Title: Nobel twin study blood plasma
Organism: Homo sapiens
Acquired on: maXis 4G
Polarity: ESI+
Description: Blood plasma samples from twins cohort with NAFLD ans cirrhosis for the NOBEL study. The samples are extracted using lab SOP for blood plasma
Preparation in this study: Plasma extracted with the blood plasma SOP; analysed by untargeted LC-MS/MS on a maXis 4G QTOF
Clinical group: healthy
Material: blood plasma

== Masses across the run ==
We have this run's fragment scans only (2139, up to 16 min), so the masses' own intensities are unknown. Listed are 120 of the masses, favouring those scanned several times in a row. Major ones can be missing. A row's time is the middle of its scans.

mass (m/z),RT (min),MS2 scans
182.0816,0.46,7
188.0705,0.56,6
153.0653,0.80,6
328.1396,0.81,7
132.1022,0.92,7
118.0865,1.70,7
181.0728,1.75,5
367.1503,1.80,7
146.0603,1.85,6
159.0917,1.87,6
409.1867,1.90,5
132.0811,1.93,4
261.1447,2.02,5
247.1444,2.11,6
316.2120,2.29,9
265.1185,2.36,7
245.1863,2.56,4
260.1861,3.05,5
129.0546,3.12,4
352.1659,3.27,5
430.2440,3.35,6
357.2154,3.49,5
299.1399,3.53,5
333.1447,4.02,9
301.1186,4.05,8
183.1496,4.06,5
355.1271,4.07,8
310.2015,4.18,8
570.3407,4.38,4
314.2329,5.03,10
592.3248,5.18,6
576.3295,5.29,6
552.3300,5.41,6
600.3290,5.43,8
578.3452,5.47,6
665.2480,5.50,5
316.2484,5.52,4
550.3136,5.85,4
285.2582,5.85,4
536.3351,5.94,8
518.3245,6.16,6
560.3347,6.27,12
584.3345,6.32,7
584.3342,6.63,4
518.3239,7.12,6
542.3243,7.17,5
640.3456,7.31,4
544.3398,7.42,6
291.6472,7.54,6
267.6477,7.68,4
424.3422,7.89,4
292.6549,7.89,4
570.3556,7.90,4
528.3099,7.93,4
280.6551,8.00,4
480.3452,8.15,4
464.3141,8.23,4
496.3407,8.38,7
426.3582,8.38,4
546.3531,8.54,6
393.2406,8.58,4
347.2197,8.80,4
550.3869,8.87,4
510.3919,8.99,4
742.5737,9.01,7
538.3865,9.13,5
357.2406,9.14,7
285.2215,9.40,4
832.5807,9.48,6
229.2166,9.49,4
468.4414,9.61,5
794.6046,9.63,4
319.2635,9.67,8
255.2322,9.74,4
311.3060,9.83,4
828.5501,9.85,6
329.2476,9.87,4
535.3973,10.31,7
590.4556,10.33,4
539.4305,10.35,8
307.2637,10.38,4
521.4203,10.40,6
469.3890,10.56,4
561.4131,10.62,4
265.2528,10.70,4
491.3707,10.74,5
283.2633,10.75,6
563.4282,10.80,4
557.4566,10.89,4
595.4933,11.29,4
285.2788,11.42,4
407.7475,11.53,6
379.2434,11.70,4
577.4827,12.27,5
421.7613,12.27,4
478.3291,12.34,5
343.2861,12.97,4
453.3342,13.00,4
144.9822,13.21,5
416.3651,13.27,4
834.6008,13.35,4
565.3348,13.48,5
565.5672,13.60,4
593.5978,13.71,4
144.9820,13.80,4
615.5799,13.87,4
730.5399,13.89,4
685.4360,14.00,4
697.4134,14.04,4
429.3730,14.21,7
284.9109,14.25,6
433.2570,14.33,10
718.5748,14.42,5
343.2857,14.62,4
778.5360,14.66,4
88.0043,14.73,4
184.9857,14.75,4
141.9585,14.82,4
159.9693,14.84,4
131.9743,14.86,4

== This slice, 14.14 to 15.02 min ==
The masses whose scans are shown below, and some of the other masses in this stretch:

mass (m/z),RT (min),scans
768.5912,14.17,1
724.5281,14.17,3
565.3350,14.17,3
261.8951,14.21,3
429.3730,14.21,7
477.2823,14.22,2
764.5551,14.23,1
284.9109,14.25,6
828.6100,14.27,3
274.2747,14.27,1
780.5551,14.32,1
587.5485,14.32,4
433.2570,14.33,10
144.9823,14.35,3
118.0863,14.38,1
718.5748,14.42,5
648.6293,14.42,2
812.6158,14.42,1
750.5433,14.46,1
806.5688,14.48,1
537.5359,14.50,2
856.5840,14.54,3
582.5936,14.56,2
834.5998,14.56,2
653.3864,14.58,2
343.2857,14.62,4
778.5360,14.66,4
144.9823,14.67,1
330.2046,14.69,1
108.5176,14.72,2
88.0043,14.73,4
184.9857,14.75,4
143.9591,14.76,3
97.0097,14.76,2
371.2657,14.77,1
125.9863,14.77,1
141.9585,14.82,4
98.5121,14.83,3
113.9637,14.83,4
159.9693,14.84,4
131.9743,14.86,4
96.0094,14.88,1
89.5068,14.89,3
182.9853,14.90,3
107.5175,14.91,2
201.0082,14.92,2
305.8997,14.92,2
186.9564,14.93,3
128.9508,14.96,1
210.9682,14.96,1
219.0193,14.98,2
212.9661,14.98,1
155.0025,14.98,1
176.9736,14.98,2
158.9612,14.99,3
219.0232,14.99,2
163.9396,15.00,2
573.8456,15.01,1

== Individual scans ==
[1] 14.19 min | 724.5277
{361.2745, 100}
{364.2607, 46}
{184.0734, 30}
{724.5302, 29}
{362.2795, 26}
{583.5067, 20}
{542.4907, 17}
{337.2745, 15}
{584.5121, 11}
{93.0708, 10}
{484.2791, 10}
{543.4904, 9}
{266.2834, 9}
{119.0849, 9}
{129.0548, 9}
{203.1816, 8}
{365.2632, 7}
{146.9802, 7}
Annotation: Composition C41H75NO7P+; not identified further. Estimated probability 0.99. Likely class: Glycerophospholipids.
Assigned peaks:
  724.5302 precursor
  583.5067 C39H67O3+
  364.2607 C18H39NO4P+
  361.2745 C23H37O3+
  337.2745 C21H37O3+
  266.2834 C18H36N+
  129.0548 C6H9O3+
  119.0849 C9H11+
  93.0708 C7H9+

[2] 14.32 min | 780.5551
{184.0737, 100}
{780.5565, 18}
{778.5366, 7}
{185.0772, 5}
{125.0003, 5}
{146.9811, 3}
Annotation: Ion C44H79NO8P+, likely [M+H]+ of C44H78NO8P; structure open. Estimated probability 0.98.
Assigned peaks:
  780.5565 precursor
  125.0003 C2H6O4P+

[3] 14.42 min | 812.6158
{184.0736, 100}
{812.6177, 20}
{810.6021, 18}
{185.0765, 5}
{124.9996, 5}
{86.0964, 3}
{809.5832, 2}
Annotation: PC 38:3, C46H86NO8P, [M+H]+; phosphatidylcholine by its class-specific fragments.
Assigned peaks:
  812.6177 precursor
  124.9996 C2H6O4P+

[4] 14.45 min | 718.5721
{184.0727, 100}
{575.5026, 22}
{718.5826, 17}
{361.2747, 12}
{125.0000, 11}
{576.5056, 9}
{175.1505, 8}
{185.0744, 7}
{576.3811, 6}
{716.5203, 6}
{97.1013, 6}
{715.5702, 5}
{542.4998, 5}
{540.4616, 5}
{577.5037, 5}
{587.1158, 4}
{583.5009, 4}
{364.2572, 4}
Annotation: Level 3: PC O-32:1 | C40H80NO7P | [M+H]+.
Assigned peaks:
  718.5826 precursor
  575.5026 C37H67O4+
  361.2747 C23H37O3+
  125.0000 C2H6O4P+
  97.1013 C7H13+

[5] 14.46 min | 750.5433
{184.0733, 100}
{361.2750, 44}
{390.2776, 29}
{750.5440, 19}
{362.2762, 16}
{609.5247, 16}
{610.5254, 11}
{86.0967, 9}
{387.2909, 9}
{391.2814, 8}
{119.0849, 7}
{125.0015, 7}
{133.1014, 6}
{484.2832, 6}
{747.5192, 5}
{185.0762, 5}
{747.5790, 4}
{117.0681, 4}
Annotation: Composition C43H77NO7P+; not identified further. Estimated probability 1.00. Likely class: Glycerophospholipids.
Assigned peaks:
  750.5440 precursor
  609.5247 C41H69O3+
  484.2832 C25H43NO6P+
  387.2909 C25H39O3+
  361.2750 C23H37O3+
  133.1014 C10H13+
  119.0849 C9H11+
  86.0967 C5H12N+

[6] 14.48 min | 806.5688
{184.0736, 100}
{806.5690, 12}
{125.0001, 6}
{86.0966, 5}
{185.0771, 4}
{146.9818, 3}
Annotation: Lipid PC 38:6 (C46H80NO8P, [M+H]+); chains and positions are not fixed. Estimated probability 0.96.
Assigned peaks:
  806.5690 precursor
  125.0001 C2H6O4P+
  86.0966 C5H12N+

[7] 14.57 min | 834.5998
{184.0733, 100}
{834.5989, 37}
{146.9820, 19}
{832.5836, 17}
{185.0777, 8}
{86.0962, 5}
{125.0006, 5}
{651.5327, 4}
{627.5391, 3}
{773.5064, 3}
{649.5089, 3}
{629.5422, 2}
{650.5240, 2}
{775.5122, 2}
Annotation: Lipid PC 40:6 (C48H84NO8P, [M+H]+); chains and positions are not fixed. Estimated probability 0.95.
Assigned peaks:
  834.5989 precursor
  125.0006 C2H6O4P+
  86.0962 C5H12N+

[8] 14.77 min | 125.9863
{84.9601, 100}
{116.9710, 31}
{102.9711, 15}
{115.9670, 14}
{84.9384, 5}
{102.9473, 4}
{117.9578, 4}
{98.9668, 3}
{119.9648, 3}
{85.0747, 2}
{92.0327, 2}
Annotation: Reads as inorganic or metal-containing ion. Estimated probability 0.80.

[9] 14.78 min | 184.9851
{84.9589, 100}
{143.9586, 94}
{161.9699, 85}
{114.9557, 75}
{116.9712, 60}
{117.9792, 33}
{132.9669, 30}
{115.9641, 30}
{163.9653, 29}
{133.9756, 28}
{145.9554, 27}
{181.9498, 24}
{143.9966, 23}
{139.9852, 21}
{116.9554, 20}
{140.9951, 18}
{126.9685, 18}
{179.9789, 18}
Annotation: Reads as inorganic or metal-containing ion. Estimated probability 0.80.

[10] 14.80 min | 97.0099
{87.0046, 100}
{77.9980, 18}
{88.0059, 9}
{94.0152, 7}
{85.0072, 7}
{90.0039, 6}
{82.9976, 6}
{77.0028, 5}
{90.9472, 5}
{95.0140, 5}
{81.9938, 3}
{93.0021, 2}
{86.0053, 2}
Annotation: Best ion formula, uncertain: C2H3F2O2+. Much of the strong signal is not assigned to this ion.

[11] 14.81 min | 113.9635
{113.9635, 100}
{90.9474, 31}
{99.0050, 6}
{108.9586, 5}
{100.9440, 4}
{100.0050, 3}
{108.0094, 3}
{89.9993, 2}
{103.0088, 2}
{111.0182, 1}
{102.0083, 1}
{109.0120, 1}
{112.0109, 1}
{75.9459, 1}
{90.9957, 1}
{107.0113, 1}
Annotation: Reads as inorganic or metal-containing ion. Estimated probability 0.80.

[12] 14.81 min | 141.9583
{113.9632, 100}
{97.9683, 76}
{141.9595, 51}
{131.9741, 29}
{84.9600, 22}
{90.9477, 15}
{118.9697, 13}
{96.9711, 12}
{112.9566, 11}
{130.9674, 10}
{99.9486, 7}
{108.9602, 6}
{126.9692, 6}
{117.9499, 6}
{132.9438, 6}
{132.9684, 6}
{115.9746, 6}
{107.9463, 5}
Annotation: Reads as inorganic or metal-containing ion. Estimated probability 0.80.

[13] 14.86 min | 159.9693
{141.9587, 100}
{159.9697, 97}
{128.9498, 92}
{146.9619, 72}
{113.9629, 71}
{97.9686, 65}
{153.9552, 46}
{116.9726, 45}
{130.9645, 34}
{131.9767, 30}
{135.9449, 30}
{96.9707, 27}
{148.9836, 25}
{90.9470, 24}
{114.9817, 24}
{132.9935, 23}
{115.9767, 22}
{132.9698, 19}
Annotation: Reads as inorganic or metal-containing ion. Estimated probability 0.80.

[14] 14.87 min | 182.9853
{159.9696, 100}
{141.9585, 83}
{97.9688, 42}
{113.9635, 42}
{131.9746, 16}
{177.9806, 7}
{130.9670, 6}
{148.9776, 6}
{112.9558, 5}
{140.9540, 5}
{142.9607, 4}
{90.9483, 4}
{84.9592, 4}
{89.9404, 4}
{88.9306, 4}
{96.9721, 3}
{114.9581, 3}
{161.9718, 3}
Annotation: Reads as inorganic or metal-containing ion. Estimated probability 0.80.

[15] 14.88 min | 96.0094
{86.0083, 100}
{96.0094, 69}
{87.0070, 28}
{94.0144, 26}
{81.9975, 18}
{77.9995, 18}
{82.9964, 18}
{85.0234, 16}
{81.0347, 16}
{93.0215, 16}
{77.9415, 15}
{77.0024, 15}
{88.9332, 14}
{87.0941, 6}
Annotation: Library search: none. No confident formula. Mass differences fit H2O to 77.9995.

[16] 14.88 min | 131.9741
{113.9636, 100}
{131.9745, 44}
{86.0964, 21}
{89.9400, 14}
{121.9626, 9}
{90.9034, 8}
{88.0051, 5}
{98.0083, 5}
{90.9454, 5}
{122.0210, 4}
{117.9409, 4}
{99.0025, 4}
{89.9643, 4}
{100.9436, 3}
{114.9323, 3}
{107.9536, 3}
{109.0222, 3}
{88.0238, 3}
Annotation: Reads as inorganic or metal-containing ion. Estimated probability 0.80.

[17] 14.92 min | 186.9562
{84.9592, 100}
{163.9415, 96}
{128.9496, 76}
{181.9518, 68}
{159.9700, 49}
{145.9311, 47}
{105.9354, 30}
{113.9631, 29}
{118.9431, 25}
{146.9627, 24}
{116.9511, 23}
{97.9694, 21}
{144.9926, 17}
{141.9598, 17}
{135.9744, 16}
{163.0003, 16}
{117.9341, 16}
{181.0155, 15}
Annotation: Reads as inorganic or metal-containing ion. Estimated probability 0.80.

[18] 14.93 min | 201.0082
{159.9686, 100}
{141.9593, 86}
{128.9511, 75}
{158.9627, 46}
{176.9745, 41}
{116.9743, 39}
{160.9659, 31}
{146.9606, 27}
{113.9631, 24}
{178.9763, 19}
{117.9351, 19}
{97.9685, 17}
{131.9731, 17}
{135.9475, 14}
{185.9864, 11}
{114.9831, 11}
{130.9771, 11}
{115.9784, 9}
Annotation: Reads as inorganic or metal-containing ion. Estimated probability 0.80.

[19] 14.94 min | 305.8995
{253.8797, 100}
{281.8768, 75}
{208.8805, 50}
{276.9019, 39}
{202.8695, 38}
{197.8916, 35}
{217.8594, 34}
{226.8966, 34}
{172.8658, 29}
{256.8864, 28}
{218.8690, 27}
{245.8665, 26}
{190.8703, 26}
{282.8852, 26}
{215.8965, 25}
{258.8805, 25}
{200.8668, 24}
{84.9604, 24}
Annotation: Reads as inorganic or metal-containing ion. Estimated probability 0.65.

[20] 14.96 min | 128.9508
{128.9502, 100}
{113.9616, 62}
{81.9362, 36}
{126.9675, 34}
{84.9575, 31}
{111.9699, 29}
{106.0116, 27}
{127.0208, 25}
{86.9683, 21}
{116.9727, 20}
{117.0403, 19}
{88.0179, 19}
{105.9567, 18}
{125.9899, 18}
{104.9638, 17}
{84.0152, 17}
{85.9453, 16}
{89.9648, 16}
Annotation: Reads as inorganic or metal-containing ion. Estimated probability 0.65.

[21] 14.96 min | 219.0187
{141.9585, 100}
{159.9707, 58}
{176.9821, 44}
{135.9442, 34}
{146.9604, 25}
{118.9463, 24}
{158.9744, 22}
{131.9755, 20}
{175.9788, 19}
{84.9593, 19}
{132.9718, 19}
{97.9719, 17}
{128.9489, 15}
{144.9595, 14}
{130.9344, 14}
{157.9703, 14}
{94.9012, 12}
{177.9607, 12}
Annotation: Reads as inorganic or metal-containing ion. Estimated probability 0.65.

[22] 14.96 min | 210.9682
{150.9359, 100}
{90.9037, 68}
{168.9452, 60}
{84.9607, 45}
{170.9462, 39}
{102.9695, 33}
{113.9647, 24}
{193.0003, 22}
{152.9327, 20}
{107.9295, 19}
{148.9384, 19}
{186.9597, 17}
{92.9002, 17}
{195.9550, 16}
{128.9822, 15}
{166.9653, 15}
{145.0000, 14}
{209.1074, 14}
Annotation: Reads as inorganic or metal-containing ion. Estimated probability 0.65.

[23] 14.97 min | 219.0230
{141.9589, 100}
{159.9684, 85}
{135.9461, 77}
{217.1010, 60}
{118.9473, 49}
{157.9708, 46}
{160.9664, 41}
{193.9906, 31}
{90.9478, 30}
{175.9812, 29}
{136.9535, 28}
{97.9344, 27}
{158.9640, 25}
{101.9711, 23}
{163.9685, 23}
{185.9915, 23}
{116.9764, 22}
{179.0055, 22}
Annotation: Reads as inorganic or metal-containing ion. Estimated probability 0.65.

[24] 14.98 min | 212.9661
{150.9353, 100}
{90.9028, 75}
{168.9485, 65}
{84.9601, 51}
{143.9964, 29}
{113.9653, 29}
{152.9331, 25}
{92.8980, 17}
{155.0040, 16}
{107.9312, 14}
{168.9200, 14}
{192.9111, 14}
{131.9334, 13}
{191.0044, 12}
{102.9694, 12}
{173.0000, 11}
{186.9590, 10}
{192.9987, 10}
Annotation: Reads as inorganic or metal-containing ion. Estimated probability 0.65.

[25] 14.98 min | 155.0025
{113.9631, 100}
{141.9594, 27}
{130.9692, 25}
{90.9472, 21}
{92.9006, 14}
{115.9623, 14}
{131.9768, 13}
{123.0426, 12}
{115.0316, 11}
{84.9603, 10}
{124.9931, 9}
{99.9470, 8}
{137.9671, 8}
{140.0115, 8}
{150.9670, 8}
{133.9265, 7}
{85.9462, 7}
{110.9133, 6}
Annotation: Reads as inorganic or metal-containing ion. Estimated probability 0.65.

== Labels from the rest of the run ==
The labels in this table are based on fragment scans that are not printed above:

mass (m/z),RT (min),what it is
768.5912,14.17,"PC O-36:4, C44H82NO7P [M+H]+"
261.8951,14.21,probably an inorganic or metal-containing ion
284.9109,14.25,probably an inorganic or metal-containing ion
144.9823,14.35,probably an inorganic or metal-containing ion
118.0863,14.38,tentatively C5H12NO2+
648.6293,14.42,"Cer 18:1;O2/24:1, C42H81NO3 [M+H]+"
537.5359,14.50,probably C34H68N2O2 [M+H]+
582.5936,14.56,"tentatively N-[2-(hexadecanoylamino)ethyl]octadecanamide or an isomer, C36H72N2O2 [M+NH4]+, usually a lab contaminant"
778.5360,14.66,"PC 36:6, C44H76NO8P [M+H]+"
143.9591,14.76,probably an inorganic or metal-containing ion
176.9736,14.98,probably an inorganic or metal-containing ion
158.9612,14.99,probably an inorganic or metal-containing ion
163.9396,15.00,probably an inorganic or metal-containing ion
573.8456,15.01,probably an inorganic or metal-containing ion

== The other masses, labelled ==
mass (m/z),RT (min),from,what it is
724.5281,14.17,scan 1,C41H75NO7P+
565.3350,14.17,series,"likely a PEG-type polymer or detergent, in a series with steps of C2H4O"
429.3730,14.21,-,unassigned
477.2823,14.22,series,"likely a PEG-type polymer or detergent, in a series with steps of C2H4O"
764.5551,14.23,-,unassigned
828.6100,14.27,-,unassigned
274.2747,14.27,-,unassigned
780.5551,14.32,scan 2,probably C44H78NO8P [M+H]+
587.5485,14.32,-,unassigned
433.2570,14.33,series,"likely a PEG-type polymer or detergent, in a series with steps of C2H4O"
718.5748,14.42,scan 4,"PC O-32:1, C40H80NO7P [M+H]+"
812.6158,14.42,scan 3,"PC 38:3, C46H86NO8P [M+H]+"
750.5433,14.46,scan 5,C43H77NO7P+
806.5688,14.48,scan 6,"PC 38:6, C46H80NO8P [M+H]+"
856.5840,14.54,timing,probably [M+Na]+ of the molecule that gives 834.5998 (PC 40:6)
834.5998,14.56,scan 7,"PC 40:6, C48H84NO8P [M+H]+"
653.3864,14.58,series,"likely a PEG-type polymer or detergent, in a series with steps of C2H4O"
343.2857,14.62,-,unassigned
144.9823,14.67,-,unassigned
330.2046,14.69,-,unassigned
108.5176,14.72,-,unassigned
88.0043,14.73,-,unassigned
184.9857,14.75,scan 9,probably an inorganic or metal-containing ion
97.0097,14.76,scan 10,tentatively C2H3F2O2+ (the spectrum may be mixed)
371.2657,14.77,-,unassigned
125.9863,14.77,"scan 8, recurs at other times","probably an inorganic or metal-containing ion (perhaps background, or a peak's tail)"
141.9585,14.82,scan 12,probably an inorganic or metal-containing ion
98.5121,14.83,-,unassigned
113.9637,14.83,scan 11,probably an inorganic or metal-containing ion
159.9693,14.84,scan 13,probably an inorganic or metal-containing ion
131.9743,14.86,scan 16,probably an inorganic or metal-containing ion
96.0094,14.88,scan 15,unassigned
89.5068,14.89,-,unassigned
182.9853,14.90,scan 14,probably an inorganic or metal-containing ion
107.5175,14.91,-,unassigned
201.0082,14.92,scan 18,probably an inorganic or metal-containing ion
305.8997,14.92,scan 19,probably an inorganic or metal-containing ion
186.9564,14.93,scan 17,probably an inorganic or metal-containing ion
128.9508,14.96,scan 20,probably an inorganic or metal-containing ion
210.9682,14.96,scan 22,probably an inorganic or metal-containing ion
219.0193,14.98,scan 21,probably an inorganic or metal-containing ion
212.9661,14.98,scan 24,probably an inorganic or metal-containing ion
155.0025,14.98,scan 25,probably an inorganic or metal-containing ion
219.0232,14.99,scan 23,probably an inorganic or metal-containing ion

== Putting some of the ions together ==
- At 14.56 min, 2 masses probably come from one molecule, PC 40:6 (C48H84NO8P): 834.5998 [M+H]+ and 856.5840 [M+Na]+.